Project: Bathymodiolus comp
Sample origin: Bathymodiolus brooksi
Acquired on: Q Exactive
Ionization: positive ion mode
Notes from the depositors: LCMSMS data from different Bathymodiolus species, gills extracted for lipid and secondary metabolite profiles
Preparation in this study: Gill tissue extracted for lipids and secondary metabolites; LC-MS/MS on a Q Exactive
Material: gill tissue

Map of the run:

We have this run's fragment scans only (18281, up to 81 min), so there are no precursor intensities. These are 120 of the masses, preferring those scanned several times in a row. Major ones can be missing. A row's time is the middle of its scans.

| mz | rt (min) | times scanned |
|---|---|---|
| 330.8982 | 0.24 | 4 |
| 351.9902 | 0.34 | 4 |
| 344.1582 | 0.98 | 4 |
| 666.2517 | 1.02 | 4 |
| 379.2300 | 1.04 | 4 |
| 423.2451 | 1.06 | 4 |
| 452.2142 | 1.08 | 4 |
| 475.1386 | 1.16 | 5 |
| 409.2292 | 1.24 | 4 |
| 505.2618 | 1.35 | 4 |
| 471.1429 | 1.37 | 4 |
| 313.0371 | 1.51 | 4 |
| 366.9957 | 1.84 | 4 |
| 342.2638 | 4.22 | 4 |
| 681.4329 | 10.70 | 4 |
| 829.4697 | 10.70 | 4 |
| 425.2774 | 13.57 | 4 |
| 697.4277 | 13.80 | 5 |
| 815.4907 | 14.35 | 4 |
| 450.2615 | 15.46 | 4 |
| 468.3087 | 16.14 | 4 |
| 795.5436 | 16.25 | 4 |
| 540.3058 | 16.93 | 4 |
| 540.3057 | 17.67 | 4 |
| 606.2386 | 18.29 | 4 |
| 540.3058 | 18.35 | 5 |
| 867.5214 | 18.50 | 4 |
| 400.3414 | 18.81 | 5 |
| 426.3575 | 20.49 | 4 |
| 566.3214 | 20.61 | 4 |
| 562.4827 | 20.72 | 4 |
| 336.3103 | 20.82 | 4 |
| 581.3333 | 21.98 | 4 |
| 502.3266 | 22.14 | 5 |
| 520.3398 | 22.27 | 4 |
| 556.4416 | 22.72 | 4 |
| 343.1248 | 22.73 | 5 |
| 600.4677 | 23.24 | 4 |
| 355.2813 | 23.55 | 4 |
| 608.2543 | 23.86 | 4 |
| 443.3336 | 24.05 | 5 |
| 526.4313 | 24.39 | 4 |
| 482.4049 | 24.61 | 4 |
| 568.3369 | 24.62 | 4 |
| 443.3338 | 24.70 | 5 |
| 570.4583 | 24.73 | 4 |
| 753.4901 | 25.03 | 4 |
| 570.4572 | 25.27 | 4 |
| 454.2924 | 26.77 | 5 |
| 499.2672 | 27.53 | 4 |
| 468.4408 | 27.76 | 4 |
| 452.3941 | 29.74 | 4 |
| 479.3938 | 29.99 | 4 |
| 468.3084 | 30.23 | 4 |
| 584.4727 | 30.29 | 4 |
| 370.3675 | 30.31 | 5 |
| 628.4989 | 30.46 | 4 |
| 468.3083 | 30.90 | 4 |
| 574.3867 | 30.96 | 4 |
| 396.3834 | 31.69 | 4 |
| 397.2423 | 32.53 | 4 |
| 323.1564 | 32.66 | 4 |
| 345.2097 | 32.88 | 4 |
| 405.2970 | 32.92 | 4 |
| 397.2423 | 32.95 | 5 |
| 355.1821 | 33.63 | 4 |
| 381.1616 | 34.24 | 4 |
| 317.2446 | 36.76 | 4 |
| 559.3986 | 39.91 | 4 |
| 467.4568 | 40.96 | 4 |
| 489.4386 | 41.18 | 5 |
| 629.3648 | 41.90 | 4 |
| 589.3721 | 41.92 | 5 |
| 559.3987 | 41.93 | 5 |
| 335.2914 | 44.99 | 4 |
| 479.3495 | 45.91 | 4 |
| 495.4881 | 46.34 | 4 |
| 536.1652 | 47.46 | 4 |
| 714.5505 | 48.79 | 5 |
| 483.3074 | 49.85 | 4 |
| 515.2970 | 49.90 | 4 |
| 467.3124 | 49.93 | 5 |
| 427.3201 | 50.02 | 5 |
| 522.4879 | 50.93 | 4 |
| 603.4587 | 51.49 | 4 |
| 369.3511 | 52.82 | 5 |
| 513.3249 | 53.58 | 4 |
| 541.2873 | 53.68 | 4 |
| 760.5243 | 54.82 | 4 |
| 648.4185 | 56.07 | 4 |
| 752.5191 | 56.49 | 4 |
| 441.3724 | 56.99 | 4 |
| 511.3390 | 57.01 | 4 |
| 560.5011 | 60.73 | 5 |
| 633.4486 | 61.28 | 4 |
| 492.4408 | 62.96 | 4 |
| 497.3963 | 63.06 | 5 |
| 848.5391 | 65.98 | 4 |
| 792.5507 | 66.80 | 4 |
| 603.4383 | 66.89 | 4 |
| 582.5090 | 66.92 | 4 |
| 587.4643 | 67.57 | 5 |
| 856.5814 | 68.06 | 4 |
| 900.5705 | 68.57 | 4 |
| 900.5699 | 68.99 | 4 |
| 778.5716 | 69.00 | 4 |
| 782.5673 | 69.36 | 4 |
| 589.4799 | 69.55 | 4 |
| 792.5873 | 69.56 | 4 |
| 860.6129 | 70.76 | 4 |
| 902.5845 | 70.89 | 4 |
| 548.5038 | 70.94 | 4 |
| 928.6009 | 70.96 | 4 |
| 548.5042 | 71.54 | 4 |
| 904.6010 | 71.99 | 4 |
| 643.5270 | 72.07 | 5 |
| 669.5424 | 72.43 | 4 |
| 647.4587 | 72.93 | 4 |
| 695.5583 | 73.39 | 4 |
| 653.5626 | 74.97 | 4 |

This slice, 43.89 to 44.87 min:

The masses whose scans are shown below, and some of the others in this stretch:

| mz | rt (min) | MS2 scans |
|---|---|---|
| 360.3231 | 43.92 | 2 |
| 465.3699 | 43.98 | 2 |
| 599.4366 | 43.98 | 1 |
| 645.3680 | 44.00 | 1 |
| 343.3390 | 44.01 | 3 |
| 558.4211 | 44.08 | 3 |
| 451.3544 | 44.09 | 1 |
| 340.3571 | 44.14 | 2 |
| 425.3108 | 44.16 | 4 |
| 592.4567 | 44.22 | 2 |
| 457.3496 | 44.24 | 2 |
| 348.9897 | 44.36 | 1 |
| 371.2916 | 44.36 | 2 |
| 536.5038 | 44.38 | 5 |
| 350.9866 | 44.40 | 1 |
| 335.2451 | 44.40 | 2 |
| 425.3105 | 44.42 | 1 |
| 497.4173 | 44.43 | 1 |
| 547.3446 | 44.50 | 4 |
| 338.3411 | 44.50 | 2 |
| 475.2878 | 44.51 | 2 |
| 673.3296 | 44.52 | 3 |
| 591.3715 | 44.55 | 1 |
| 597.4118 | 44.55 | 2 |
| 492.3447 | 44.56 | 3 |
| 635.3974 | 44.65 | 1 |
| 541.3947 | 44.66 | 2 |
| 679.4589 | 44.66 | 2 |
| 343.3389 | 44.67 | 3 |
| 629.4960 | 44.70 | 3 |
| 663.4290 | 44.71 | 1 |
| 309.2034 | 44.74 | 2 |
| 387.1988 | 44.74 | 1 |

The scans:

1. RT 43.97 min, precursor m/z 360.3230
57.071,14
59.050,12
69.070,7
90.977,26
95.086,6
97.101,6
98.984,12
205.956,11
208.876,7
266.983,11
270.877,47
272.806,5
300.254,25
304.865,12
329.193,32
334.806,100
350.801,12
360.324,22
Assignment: Tentative composition C22H43NNaO+. Another ion of the same compound would help confirm this.

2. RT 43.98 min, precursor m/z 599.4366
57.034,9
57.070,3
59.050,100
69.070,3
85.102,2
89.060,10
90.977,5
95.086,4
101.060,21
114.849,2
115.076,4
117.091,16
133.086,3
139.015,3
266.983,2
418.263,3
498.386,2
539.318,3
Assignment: [M+H]+ of C30H62O11; a weak lead is CC(O)COC(C)COC(C)COC(C)COC(C)COCC(C)OCC(C)OCC(C)OCC(C)OCC(C)O or something close to it.
Annotated peaks:
- m/z 117.091 C6H13O2+
- m/z 101.060 C5H9O2+
- m/z 89.060 C4H9O2+
- m/z 59.050 C3H7O+
- m/z 57.034 C3H5O+

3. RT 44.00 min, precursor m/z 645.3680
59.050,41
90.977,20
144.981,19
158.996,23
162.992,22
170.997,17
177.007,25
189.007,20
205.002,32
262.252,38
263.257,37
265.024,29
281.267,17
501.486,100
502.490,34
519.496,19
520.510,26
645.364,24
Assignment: Formula: undetermined. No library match.

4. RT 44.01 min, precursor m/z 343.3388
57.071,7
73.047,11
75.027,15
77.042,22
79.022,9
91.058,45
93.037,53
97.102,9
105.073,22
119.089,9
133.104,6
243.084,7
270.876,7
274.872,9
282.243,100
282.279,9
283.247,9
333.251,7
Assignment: Small ions: 97.102 C7H13+, 57.071 C4H9+. Formula: undetermined. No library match.

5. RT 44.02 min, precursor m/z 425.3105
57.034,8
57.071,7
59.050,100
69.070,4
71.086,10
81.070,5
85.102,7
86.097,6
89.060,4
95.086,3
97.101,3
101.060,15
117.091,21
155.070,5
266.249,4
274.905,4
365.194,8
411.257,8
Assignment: Likely PPG (7), CC(O)COC(C)COC(C)COC(C)COC(C)COC(C)COC(C)CO or a close isomer (C21H44O8, [M+H]+). Likely class: Organooxygen compounds.
Candidates for C21H44O8 [M+H]+, with the chance of each:
- PPG (7), CC(O)COC(C)COC(C)COC(C)COC(C)COC(C)COC(C)CO 0.47
- none of these 0.53
Annotated peaks:
- m/z 155.070 C8H11O3+
- m/z 117.091 C6H13O2+
- m/z 101.060 C5H9O2+
- m/z 85.102 C6H13+
- m/z 81.070 C6H9+
- m/z 71.086 C5H11+
- m/z 69.070 C5H9+
- m/z 59.050 C3H7O+
- m/z 57.071 C4H9+
- m/z 57.034 C3H5O+

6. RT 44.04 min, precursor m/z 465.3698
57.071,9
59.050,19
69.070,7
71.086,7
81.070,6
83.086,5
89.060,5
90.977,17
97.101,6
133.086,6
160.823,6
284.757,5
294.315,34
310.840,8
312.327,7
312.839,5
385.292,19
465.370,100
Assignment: Small ions: 133.086 C6H13O3+, 97.101 C7H13+, 89.060 C4H9O2+, 83.086 C6H11+, 81.070 C6H9+, 71.086 C5H11+, 69.070 C5H9+, 59.050 C3H7O+. Possible markers: 133.086 (polyethylene glycol unit). Formula: undetermined. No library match.

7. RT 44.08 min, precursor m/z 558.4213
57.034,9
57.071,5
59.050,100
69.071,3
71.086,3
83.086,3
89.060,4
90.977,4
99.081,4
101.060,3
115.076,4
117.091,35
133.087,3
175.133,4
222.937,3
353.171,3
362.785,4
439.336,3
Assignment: [M+NH4]+ of C27H56O10; best candidate, uncertain: PPG (9), CC(O)COC(C)COC(C)COC(C)COC(C)COC(C)COC(C)COC(C)COC(C)CO.
Candidates for C27H56O10 [M+NH4]+, with the chance of each:
- PPG (9), CC(O)COC(C)COC(C)COC(C)COC(C)COC(C)COC(C)COC(C)COC(C)CO 0.57
- none of these 0.43
Annotated peaks:
- m/z 117.091 C6H13O2+
- m/z 115.076 C6H11O2+
- m/z 59.050 C3H7O+
- m/z 57.071 C4H9+
- m/z 57.034 C3H5O+

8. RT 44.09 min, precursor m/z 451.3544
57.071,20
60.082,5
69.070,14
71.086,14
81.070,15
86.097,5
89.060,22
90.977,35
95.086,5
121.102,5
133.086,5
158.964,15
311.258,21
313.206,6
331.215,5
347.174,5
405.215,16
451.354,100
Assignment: Small ions: 133.086 C6H13O3+, 121.102 C9H13+, 95.086 C7H11+, 89.060 C4H9O2+, 86.097 C5H12N+, 81.070 C6H9+, 71.086 C5H11+, 69.070 C5H9+, 57.071 C4H9+. Possible markers: 89.060 (polyethylene glycol unit). Formula: undetermined. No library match.

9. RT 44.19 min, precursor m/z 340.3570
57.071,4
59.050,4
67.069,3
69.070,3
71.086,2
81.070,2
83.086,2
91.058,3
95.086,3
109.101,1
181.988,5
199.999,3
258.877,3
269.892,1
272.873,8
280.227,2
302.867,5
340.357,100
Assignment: Ion C22H46NO+, likely [M+H]+ of C22H45NO; structure open.

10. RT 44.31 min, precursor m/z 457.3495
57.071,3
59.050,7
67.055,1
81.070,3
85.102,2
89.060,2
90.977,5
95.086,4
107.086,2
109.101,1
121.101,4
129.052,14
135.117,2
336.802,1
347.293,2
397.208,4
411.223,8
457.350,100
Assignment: Small ions: 135.117 C10H15+, 121.101 C9H13+, 109.101 C8H13+, 107.086 C8H11+, 95.086 C7H11+, 89.060 C4H9O2+, 85.102 C6H13+, 81.070 C6H9+, 67.055 C5H7+. Formula: undetermined. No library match.

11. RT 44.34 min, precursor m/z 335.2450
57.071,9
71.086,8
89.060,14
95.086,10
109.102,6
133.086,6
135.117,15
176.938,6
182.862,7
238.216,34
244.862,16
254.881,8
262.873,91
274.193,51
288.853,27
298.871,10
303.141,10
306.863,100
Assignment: Small ions: 135.117 C10H15+, 109.102 C8H13+, 95.086 C7H11+, 89.060 C4H9O2+, 71.086 C5H11+. Formula: undetermined. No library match.

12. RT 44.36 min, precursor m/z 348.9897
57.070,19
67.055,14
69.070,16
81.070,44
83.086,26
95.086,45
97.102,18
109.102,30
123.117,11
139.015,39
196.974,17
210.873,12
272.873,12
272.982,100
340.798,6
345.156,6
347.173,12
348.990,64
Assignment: Ion C9H18Cl3NaO4P+, likely [M+Na]+ of C9H18Cl3O4P; structure open.
Annotated peaks:
- m/z 348.990 C9H18Cl3NaO4P+ precursor
- m/z 123.117 C9H15+
- m/z 109.102 C8H13+
- m/z 97.102 C7H13+
- m/z 95.086 C7H11+
- m/z 83.086 C6H11+
- m/z 81.070 C6H9+
- m/z 69.070 C5H9+
- m/z 67.055 C5H7+
- m/z 57.070 C4H9+

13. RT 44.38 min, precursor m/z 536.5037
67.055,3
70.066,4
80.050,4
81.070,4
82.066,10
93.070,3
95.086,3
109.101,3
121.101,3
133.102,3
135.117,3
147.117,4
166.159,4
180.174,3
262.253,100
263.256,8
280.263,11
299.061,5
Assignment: Ion C34H66NO3+, likely [M+H]+ of C34H65NO3; structure open.
Annotated peaks:
- m/z 280.263 C18H34NO+
- m/z 262.253 C18H32N+
- m/z 147.117 C11H15+
- m/z 82.066 C5H8N+
- m/z 81.070 C6H9+
- m/z 80.050 C5H6N+
- m/z 70.066 C4H8N+

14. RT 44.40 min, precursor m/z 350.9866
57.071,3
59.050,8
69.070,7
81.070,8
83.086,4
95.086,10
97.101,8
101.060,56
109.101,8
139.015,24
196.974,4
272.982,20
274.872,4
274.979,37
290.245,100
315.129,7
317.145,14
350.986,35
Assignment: Small ions: 109.101 C8H13+, 101.060 C5H9O2+, 97.101 C7H13+, 95.086 C7H11+, 81.070 C6H9+, 69.070 C5H9+, 59.050 C3H7O+. Formula: undetermined. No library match.

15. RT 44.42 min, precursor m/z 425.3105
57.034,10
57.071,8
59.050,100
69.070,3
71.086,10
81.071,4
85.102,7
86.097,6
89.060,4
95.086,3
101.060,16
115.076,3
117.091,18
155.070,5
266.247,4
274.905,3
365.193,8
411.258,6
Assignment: Likely PPG (7), CC(O)COC(C)COC(C)COC(C)COC(C)COC(C)COC(C)CO or a close isomer (C21H44O8, [M+H]+).
Candidates for C21H44O8 [M+H]+, with the chance of each:
- PPG (7), CC(O)COC(C)COC(C)COC(C)COC(C)COC(C)COC(C)CO 0.22
- CC(O)COCC(C)OCC(C)OCC(C)OCC(C)OCC(C)OCC(C)O 0.05
- none of these 0.73
Annotated peaks:
- m/z 155.070 C8H11O3+
- m/z 117.091 C6H13O2+
- m/z 101.060 C5H9O2+
- m/z 85.102 C6H13+
- m/z 81.071 C6H9+
- m/z 71.086 C5H11+
- m/z 59.050 C3H7O+
- m/z 57.071 C4H9+
- m/z 57.034 C3H5O+

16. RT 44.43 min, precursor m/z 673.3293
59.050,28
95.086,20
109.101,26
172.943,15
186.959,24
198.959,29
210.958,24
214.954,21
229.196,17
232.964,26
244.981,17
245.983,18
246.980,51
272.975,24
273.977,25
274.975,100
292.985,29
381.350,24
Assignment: Small ions: 109.101 C8H13+, 95.086 C7H11+. Formula: undetermined. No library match.

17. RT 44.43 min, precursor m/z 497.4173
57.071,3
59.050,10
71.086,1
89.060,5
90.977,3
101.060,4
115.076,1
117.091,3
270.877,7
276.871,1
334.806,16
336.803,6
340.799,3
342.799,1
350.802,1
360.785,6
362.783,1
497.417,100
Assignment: Tentative composition C28H58NaO5+. Another ion of the same compound would help confirm this.

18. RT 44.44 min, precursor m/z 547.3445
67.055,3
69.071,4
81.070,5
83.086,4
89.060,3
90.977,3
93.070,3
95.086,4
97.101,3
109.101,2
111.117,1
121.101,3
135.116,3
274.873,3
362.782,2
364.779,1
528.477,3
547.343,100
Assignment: Small ions: 121.101 C9H13+, 111.117 C8H15+, 109.101 C8H13+, 97.101 C7H13+, 95.086 C7H11+, 93.070 C7H9+, 89.060 C4H9O2+, 83.086 C6H11+, 81.070 C6H9+, 67.055 C5H7+. Possible markers: 89.060 (polyethylene glycol unit). Formula: undetermined. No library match.

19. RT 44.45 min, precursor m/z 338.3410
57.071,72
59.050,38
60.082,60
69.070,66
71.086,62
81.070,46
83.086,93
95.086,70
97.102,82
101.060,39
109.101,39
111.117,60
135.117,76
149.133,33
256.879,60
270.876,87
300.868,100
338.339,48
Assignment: The ion is C22H44NO+. May be an in-source fragment.
Annotated peaks:
- m/z 338.339 C22H44NO+ precursor
- m/z 149.133 C11H17+
- m/z 135.117 C10H15+
- m/z 111.117 C8H15+
- m/z 109.101 C8H13+
- m/z 97.102 C7H13+
- m/z 95.086 C7H11+
- m/z 83.086 C6H11+
- m/z 81.070 C6H9+
- m/z 71.086 C5H11+
- m/z 69.070 C5H9+
- m/z 60.082 C3H10N+
- m/z 59.050 C3H7O+
- m/z 57.071 C4H9+

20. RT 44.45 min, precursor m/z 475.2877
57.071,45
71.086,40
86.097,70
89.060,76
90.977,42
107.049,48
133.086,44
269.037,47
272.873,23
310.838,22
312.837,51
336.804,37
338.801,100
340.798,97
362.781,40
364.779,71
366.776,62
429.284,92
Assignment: Losses from the precursor: CH2O2 to 429.284. Small ions: 133.086 C6H13O3+, 107.049 C7H7O+, 89.060 C4H9O2+, 86.097 C5H12N+, 71.086 C5H11+. Possible markers: 133.086 (polyethylene glycol unit), 89.060 (polyethylene glycol unit), 86.097 (leucine or isoleucine immonium). Formula: undetermined. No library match.

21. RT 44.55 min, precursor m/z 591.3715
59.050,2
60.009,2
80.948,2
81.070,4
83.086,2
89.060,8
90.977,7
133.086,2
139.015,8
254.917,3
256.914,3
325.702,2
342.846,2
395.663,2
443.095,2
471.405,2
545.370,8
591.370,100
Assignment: Small ions: 133.086 C6H13O3+, 89.060 C4H9O2+, 81.070 C6H9+. Possible markers: 133.086 (polyethylene glycol unit), 89.060 (polyethylene glycol unit). Formula: undetermined. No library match.

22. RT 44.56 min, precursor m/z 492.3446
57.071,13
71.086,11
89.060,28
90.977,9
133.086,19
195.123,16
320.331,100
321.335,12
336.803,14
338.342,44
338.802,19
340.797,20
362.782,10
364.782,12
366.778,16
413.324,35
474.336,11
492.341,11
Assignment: The ion is C25H51NO6P+.

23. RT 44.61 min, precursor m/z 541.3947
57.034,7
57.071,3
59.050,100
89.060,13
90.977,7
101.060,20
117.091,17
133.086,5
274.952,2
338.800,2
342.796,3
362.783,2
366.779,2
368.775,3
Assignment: [M+H]+ of C27H56O10; best candidate, uncertain: PPG (9), CC(O)COC(C)COC(C)COC(C)COC(C)COC(C)COC(C)COC(C)COC(C)CO.
Candidates for C27H56O10 [M+H]+, with the chance of each:
- PPG (9), CC(O)COC(C)COC(C)COC(C)COC(C)COC(C)COC(C)COC(C)COC(C)CO 0.63
- none of these 0.37
Annotated peaks:
- m/z 133.086 C6H13O3+
- m/z 117.091 C6H13O2+
- m/z 101.060 C5H9O2+
- m/z 89.060 C4H9O2+
- m/z 59.050 C3H7O+
- m/z 57.034 C3H5O+

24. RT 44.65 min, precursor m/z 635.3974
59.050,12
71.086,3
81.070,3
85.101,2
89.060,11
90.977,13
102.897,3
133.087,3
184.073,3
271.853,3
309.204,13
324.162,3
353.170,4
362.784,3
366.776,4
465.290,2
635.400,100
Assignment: Small ions: 133.087 C6H13O3+, 89.060 C4H9O2+, 85.101 C6H13+, 81.070 C6H9+, 71.086 C5H11+, 59.050 C3H7O+. Possible markers: 133.087 (polyethylene glycol unit), 89.060 (polyethylene glycol unit). Formula: undetermined. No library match.

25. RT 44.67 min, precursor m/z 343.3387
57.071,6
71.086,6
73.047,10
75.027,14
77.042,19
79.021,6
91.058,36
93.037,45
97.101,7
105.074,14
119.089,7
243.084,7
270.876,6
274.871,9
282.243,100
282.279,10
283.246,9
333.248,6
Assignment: Small ions: 97.101 C7H13+, 71.086 C5H11+. Formula: undetermined. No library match.

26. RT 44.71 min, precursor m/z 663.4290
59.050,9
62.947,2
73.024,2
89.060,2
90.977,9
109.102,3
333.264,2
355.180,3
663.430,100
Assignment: Small ions: 109.102 C8H13+, 89.060 C4H9O2+, 59.050 C3H7O+. Possible markers: 89.060 (polyethylene glycol unit). Formula: undetermined. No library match.

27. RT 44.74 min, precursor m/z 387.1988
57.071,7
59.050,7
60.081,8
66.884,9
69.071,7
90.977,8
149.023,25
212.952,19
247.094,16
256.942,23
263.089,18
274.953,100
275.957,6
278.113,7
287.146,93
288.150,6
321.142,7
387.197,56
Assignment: Small ions: 149.023 C8H5O3+, 69.071 C5H9+. Possible markers: 149.023 (phthalate). Formula: undetermined. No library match.

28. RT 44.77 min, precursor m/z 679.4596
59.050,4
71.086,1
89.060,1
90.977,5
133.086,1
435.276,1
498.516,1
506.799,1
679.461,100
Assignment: Tentative composition C33H68NaO12+. Another ion of the same compound would help confirm this.

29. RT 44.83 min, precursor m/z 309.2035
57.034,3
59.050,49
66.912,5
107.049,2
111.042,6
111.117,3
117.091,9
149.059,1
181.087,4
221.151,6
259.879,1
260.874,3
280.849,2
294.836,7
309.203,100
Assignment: [M+Na]+ of C16H30O4; a weak lead is 2,2,4-Trimethyl-1,3-pentadienol diisobutyrate, CC(C)C(=O)OCC(C)(C)C(OC(=O)C(C)C)C(C)C or something close to it.
Candidates for C16H30O4 [M+Na]+, with the chance of each:
- 2,2,4-Trimethyl-1,3-pentadienol diisobutyrate, CC(C)C(=O)OCC(C)(C)C(OC(=O)C(C)C)C(C)C 0.30
- none of these 0.70
Annotated peaks:
- m/z 309.203 C16H30NaO4+ precursor
- m/z 221.151 C12H22NaO2+
- m/z 117.091 C6H13O2+
- m/z 111.117 C8H15+
- m/z 111.042 C4H8NaO2+
- m/z 107.049 C7H7O+
- m/z 59.050 C3H7O+
- m/z 57.034 C3H5O+

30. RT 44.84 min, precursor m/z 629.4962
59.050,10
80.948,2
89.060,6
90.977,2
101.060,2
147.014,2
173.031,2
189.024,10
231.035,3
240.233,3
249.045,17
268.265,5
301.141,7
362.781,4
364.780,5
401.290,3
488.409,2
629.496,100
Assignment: Small ions: 101.060 C5H9O2+, 89.060 C4H9O2+. Possible markers: 89.060 (polyethylene glycol unit). Formula: undetermined. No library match.

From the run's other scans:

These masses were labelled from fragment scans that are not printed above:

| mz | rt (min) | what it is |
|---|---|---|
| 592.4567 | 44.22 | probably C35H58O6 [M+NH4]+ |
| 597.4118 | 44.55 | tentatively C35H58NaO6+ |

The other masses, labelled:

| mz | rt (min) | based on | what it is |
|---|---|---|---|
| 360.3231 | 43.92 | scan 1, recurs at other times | tentatively C22H43NNaO+ (perhaps background, or a peak's tail) |
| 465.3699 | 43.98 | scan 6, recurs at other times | not assigned (perhaps background, or a peak's tail) |
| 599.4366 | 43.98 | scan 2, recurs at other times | tentatively CC(O)COC(C)COC(C)COC(C)COC(C)COCC(C)OCC(C)OCC(C)OCC(C)OCC(C)O or an isomer, C30H62O11 [M+H]+, usually a lab contaminant (perhaps background, or a peak's tail) |
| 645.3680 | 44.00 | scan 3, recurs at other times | not assigned (perhaps background, or a peak's tail) |
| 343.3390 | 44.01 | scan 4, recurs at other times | not assigned (perhaps background, or a peak's tail) |
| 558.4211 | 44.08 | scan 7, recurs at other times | tentatively PPG (9), C27H56O10 [M+NH4]+, usually a lab contaminant (perhaps background, or a peak's tail) |
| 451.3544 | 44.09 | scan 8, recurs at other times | not assigned (perhaps background, or a peak's tail) |
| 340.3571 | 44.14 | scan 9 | probably C22H45NO [M+H]+ |
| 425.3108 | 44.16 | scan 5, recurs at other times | likely PPG (7) or an isomer, C21H44O8 [M+H]+, usually a lab contaminant (perhaps background, or a peak's tail) |
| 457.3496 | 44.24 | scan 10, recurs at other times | not assigned (perhaps background, or a peak's tail) |
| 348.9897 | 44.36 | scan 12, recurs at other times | probably C9H18Cl3O4P [M+Na]+ (perhaps background, or a peak's tail) |
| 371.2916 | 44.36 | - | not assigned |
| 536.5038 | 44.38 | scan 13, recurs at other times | probably C34H65NO3 [M+H]+ (perhaps background, or a peak's tail) |
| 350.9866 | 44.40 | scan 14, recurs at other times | not assigned (perhaps background, or a peak's tail) |
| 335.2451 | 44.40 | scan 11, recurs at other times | not assigned (perhaps background, or a peak's tail) |
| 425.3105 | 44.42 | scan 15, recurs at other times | likely PPG (7) or an isomer, C21H44O8 [M+H]+, usually a lab contaminant (perhaps background, or a peak's tail) |
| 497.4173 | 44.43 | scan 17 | tentatively C28H58NaO5+ |
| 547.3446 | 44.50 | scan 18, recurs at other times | not assigned (perhaps background, or a peak's tail) |
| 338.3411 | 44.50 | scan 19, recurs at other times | C22H44NO+ (perhaps background, or a peak's tail) |
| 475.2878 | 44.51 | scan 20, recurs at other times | not assigned (perhaps background, or a peak's tail) |
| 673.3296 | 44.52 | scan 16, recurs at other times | not assigned (perhaps background, or a peak's tail) |
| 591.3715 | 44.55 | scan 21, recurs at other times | not assigned (perhaps background, or a peak's tail) |
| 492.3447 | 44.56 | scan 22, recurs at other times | probably C25H51NO6P+ (perhaps background, or a peak's tail) |
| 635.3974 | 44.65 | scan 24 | not assigned |
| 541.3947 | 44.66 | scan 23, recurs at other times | tentatively PPG (9), C27H56O10 [M+H]+, usually a lab contaminant (perhaps background, or a peak's tail) |
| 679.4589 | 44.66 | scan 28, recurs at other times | tentatively C33H68NaO12+ (perhaps background, or a peak's tail) |
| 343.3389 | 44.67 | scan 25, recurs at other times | not assigned (perhaps background, or a peak's tail) |
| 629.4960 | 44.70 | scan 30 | not assigned |
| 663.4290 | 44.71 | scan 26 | not assigned |
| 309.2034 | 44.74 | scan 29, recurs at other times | tentatively 2,2,4-Trimethyl-1,3-pentadienol diisobutyrate or an isomer, C16H30O4 [M+Na]+, usually a lab contaminant (perhaps background, or a peak's tail) |
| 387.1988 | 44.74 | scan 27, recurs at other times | not assigned (perhaps background, or a peak's tail) |